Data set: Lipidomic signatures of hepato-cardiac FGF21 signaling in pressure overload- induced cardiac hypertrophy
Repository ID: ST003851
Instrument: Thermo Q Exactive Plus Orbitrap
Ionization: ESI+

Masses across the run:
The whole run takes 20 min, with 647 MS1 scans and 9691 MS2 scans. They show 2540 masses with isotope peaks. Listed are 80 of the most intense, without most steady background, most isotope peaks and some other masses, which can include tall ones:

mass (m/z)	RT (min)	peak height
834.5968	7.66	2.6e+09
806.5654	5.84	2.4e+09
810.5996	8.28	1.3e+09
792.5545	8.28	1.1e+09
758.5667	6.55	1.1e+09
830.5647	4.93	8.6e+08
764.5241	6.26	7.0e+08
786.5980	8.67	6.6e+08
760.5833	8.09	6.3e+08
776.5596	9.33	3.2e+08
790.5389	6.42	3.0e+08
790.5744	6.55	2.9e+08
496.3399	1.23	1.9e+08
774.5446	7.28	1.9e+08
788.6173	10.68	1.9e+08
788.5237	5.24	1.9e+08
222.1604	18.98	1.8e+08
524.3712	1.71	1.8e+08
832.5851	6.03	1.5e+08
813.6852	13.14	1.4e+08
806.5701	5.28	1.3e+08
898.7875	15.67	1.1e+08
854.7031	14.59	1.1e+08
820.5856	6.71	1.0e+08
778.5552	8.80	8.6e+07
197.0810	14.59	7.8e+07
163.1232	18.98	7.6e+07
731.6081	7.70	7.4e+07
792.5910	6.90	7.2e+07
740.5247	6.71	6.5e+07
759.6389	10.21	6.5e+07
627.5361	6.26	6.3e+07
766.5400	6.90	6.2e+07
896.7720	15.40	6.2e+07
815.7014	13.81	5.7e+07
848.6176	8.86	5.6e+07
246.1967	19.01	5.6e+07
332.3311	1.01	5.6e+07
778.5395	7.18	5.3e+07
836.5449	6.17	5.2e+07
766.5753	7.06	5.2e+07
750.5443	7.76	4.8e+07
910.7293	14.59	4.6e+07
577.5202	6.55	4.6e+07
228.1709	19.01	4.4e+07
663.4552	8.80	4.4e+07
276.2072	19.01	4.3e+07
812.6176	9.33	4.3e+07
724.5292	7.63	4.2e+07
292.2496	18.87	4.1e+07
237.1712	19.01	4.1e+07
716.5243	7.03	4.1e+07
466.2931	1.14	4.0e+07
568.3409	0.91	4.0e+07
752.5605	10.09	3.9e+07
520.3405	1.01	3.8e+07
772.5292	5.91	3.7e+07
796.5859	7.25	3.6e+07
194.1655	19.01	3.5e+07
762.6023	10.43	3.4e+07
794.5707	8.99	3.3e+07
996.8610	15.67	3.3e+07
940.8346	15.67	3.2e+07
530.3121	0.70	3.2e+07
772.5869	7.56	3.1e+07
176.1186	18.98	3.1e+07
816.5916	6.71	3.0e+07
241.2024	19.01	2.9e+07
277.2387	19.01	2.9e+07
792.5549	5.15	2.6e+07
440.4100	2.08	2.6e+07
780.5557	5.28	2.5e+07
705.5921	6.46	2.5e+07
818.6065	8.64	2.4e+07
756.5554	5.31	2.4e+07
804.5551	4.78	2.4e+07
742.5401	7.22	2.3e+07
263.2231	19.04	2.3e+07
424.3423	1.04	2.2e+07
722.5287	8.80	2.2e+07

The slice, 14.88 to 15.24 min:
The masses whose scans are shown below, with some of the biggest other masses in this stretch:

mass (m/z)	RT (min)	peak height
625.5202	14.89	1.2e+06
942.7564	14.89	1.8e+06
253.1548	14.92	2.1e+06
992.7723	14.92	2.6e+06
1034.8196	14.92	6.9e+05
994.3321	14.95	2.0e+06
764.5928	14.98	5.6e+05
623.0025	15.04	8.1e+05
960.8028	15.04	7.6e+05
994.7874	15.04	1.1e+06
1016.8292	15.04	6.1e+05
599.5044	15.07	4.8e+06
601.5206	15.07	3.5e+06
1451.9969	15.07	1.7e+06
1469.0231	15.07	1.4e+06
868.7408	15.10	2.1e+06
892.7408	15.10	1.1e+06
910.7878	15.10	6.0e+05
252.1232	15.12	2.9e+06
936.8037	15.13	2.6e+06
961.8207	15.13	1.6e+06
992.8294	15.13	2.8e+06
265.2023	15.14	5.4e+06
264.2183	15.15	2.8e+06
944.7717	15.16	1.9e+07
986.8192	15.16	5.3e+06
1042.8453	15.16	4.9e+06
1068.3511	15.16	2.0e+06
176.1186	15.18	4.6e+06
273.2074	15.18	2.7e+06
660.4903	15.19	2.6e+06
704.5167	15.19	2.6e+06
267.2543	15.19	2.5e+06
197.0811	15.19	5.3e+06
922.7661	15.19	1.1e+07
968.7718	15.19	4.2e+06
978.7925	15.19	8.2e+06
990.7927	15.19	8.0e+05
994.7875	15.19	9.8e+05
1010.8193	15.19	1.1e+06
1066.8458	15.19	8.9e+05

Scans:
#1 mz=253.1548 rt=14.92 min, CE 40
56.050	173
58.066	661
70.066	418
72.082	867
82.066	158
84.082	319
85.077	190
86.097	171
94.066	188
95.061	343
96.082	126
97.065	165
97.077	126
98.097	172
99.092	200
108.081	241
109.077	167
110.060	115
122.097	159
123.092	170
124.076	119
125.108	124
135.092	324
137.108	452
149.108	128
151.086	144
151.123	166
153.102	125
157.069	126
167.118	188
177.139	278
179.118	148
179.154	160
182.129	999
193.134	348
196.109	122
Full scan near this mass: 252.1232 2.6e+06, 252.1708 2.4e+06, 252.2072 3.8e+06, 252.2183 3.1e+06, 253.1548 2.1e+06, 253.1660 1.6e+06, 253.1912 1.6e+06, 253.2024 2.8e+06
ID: Precursor loses C2H4O2 to 193.134. Fragments with one fitting formula: 137.108 C8H13N2+, 95.061 C5H7N2+, 84.082 C5H10N+, 72.082 C4H10N+, 70.066 C4H8N+. Commonly read as 84.082 (lysine or pipecolate immonium), 70.066 (proline immonium), though other structures fit. The spectrum may be mixed.

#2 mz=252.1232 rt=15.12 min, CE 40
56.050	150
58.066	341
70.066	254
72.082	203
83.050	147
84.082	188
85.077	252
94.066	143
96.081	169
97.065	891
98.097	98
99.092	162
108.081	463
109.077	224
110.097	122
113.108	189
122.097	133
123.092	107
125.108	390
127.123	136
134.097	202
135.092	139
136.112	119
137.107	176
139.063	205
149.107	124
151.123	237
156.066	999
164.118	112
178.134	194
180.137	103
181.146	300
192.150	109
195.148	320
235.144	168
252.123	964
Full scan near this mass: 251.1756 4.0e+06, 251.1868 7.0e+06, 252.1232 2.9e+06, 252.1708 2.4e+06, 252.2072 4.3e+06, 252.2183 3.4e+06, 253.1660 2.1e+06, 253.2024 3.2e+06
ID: Ion formula probably C13H18NO4+. This spectrum alone may not be enough to confirm it. The spectrum may be mixed.

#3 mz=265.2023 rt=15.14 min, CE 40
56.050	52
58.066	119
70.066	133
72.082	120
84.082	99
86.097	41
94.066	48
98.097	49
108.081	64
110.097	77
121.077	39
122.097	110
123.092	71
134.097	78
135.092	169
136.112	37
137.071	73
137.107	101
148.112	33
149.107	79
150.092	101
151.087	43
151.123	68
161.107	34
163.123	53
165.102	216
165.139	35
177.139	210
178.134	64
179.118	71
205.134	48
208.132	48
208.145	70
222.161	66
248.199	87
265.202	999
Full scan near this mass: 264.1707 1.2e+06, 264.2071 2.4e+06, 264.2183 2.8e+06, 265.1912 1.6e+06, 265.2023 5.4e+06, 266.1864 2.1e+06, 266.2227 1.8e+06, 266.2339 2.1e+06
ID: Fragments with one fitting formula: 123.092 C7H11N2+, 110.097 C7H12N+, 84.082 C5H10N+, 72.082 C4H10N+, 70.066 C4H8N+. Commonly read as 84.082 (lysine or pipecolate immonium), 70.066 (proline immonium), though other structures fit.

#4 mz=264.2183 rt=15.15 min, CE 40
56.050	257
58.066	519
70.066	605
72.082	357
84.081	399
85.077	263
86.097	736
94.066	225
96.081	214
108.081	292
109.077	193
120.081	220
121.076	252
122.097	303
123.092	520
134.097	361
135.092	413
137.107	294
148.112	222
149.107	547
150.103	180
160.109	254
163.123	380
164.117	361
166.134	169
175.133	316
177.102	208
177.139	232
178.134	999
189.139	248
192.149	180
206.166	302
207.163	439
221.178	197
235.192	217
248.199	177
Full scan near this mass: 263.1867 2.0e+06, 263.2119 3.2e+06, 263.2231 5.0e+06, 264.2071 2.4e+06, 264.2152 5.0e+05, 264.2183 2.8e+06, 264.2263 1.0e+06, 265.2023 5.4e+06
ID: Fragments with one fitting formula: 123.092 C7H11N2+, 121.076 C7H9N2+, 86.097 C5H12N+, 85.077 C4H9N2+, 72.082 C4H10N+. Commonly read as 86.097 (leucine or isoleucine immonium), though other structures fit. The spectrum may be mixed.

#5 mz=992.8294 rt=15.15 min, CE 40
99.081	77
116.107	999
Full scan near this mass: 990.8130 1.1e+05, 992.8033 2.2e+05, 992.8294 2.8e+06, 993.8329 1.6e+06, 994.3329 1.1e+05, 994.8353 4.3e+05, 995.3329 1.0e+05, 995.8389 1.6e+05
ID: Fragments with one fitting formula: 116.107 C6H14NO+, 99.081 C6H11O+.

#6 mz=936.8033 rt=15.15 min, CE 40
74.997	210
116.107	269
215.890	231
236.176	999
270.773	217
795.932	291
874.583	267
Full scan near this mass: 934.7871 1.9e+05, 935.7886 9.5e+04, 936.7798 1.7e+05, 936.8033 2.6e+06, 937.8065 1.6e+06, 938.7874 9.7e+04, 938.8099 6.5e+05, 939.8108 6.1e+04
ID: Ion formula probably C60H106NO6+.

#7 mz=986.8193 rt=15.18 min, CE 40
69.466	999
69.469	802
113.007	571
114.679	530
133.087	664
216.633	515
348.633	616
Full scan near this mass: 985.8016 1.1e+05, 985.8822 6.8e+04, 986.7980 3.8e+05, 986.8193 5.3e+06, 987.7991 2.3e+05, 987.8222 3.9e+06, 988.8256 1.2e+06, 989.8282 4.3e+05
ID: Ion formula probably C64H108NO6+. This scan alone may not settle the call. Much of the strong signal is not assigned to this ion.

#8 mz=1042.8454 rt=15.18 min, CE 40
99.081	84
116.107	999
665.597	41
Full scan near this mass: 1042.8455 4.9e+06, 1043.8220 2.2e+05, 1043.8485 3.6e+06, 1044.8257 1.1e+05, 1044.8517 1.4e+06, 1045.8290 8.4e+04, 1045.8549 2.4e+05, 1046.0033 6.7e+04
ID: Fragments with one fitting formula: 116.107 C6H14NO+, 99.081 C6H11O+.

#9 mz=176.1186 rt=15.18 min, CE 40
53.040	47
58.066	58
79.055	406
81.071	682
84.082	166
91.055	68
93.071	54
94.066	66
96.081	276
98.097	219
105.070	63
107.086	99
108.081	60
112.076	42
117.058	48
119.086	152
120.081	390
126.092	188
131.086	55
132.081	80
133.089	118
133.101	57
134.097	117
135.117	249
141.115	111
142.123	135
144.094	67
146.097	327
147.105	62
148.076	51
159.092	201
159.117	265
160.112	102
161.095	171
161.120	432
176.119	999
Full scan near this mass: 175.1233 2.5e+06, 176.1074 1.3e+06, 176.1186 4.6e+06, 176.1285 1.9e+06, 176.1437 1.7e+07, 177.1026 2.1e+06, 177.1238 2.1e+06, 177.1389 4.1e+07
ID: Fragments with one fitting formula: 135.117 C10H15+, 119.086 C9H11+, 96.081 C6H10N+, 81.071 C6H9+, 79.055 C6H7+. The spectrum may be mixed.

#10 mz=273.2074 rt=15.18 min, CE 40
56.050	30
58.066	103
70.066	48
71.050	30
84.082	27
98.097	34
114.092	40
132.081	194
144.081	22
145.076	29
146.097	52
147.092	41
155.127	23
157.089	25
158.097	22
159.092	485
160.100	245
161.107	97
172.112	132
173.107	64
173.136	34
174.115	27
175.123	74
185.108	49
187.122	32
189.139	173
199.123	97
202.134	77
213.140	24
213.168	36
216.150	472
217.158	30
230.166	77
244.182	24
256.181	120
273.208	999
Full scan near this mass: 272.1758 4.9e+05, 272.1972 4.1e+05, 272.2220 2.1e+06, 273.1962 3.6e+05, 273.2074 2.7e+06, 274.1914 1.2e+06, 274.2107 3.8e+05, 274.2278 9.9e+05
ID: Precursor loses NH3 to 256.181. Fragments with one fitting formula: 146.097 C10H12N+, 132.081 C9H10N+, 98.097 C6H12N+, 71.050 C4H7O+, 70.066 C4H8N+.

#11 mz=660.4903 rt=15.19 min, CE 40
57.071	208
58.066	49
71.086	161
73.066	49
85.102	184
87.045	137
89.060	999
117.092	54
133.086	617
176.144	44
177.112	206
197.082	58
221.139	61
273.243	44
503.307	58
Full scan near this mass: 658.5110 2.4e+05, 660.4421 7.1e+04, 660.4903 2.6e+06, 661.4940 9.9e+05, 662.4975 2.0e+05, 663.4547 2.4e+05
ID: Fragments: 133.086 C6H13O3+, 89.060 C4H9O2+, 87.045 C4H7O2+, 85.102 C6H13+, 71.086 C5H11+, 57.071 C4H9+. Tentatively CCCCCCCCCCOCCOCCOCCOCCOCCOCCOCCOCCOCCOCCOCCO or a related isomer (C32H66O12, [M+NH4]+). Class: Organooxygen compounds.

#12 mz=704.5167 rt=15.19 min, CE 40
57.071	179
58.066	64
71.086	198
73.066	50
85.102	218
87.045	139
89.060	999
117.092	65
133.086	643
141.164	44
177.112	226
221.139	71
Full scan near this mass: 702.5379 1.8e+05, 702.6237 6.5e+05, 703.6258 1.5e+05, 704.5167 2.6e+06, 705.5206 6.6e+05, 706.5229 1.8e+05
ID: Fragment formulas: 177.112 C8H17O4+, 133.086 C6H13O3+, 89.060 C4H9O2+, 85.102 C6H13+. Tentatively CCCCCCCCCCOCCOCCOCCOCCOCCOCCOCCOCCOCCOCCOCCOCCO or a related isomer (C34H70O13, [M+NH4]+). Class: Organooxygen compounds.
Possible structures for C34H70O13 [M+NH4]+ (probability): CCCCCCCCCCOCCOCCOCCOCCOCCOCCOCCOCCOCCOCCOCCOCCO, p=0.35 | other, p=0.65

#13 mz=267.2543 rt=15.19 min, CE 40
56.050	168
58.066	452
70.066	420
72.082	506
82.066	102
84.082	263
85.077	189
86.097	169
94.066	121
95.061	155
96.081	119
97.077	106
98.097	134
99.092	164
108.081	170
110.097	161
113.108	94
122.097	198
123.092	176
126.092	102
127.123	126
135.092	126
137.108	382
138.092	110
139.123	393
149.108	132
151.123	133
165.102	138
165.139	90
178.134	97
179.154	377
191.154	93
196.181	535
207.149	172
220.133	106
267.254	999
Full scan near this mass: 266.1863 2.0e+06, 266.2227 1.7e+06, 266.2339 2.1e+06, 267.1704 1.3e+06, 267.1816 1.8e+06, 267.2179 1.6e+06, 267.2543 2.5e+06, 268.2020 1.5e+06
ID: Fragments with one fitting formula: 137.108 C8H13N2+, 85.077 C4H9N2+, 84.082 C5H10N+, 72.082 C4H10N+, 70.066 C4H8N+. Commonly read as 84.082 (lysine or pipecolate immonium), 70.066 (proline immonium), though other structures fit. The spectrum may be mixed.

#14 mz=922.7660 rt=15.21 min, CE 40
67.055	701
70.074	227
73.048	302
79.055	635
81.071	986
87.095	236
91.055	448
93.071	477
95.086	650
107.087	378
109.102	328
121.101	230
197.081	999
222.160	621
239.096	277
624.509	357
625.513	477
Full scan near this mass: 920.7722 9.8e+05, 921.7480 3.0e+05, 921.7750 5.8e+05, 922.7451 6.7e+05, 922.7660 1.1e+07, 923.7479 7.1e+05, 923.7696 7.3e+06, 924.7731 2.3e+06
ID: Fragments with one fitting formula: 95.086 C7H11+, 93.071 C7H9+, 81.071 C6H9+, 79.055 C6H7+, 67.055 C5H7+.

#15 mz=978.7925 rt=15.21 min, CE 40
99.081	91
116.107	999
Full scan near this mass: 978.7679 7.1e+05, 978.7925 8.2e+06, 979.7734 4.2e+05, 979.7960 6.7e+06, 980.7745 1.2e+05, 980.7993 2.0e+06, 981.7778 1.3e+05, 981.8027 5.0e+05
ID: Ion formula probably C65H104NO5+. Another ion of the same compound would help confirm this.

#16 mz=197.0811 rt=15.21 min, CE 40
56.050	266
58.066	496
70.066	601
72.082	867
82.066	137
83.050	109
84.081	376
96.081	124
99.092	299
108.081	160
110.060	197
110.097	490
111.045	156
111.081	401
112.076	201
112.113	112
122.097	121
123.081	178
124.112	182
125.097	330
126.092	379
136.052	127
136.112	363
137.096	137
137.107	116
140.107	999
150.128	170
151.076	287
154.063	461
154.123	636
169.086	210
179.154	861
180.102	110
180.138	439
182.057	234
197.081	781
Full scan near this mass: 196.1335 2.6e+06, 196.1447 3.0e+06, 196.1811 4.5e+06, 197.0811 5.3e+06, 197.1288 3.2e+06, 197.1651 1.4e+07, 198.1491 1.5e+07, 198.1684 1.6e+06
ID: Precursor loses C3H2O3 to 111.081. Fragments with one fitting formula: 125.097 C8H13O+, 111.081 C7H11O+, 111.045 C6H7O2+, 83.050 C5H7O+. The spectrum may be mixed.

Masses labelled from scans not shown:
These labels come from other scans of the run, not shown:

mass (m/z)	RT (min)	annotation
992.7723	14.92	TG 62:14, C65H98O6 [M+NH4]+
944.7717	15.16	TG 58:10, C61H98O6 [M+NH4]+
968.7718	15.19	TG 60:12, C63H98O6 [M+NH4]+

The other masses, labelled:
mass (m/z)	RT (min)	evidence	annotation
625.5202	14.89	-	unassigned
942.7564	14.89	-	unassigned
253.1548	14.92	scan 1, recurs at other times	unassigned (perhaps background, or a peak's tail)
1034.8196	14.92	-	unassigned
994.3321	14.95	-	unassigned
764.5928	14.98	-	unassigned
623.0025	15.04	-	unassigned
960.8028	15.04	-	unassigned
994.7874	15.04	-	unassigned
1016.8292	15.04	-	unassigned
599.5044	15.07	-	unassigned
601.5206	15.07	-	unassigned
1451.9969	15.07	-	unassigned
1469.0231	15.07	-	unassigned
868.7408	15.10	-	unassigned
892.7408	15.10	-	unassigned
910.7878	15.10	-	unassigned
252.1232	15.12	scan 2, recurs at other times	tentatively C13H18NO4+ (the spectrum may be mixed) (perhaps background, or a peak's tail)
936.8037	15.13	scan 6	tentatively C60H106NO6+
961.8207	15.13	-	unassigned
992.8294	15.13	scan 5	unassigned
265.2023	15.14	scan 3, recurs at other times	unassigned (perhaps background, or a peak's tail)
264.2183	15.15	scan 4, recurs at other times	unassigned (perhaps background, or a peak's tail)
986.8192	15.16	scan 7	tentatively C64H108NO6+ (the spectrum may be mixed)
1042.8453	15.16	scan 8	unassigned
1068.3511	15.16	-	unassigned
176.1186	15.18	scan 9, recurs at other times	unassigned (perhaps background, or a peak's tail)
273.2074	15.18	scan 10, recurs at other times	unassigned (perhaps background, or a peak's tail)
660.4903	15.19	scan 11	tentatively CCCCCCCCCCOCCOCCOCCOCCOCCOCCOCCOCCOCCOCCOCCO or an isomer, C32H66O12 [M+NH4]+, usually a lab contaminant
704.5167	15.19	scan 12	tentatively CCCCCCCCCCOCCOCCOCCOCCOCCOCCOCCOCCOCCOCCOCCOCCO or an isomer, C34H70O13 [M+NH4]+, usually a lab contaminant
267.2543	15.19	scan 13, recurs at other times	unassigned (perhaps background, or a peak's tail)
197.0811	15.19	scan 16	unassigned
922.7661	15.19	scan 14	unassigned
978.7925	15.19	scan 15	tentatively C65H104NO5+
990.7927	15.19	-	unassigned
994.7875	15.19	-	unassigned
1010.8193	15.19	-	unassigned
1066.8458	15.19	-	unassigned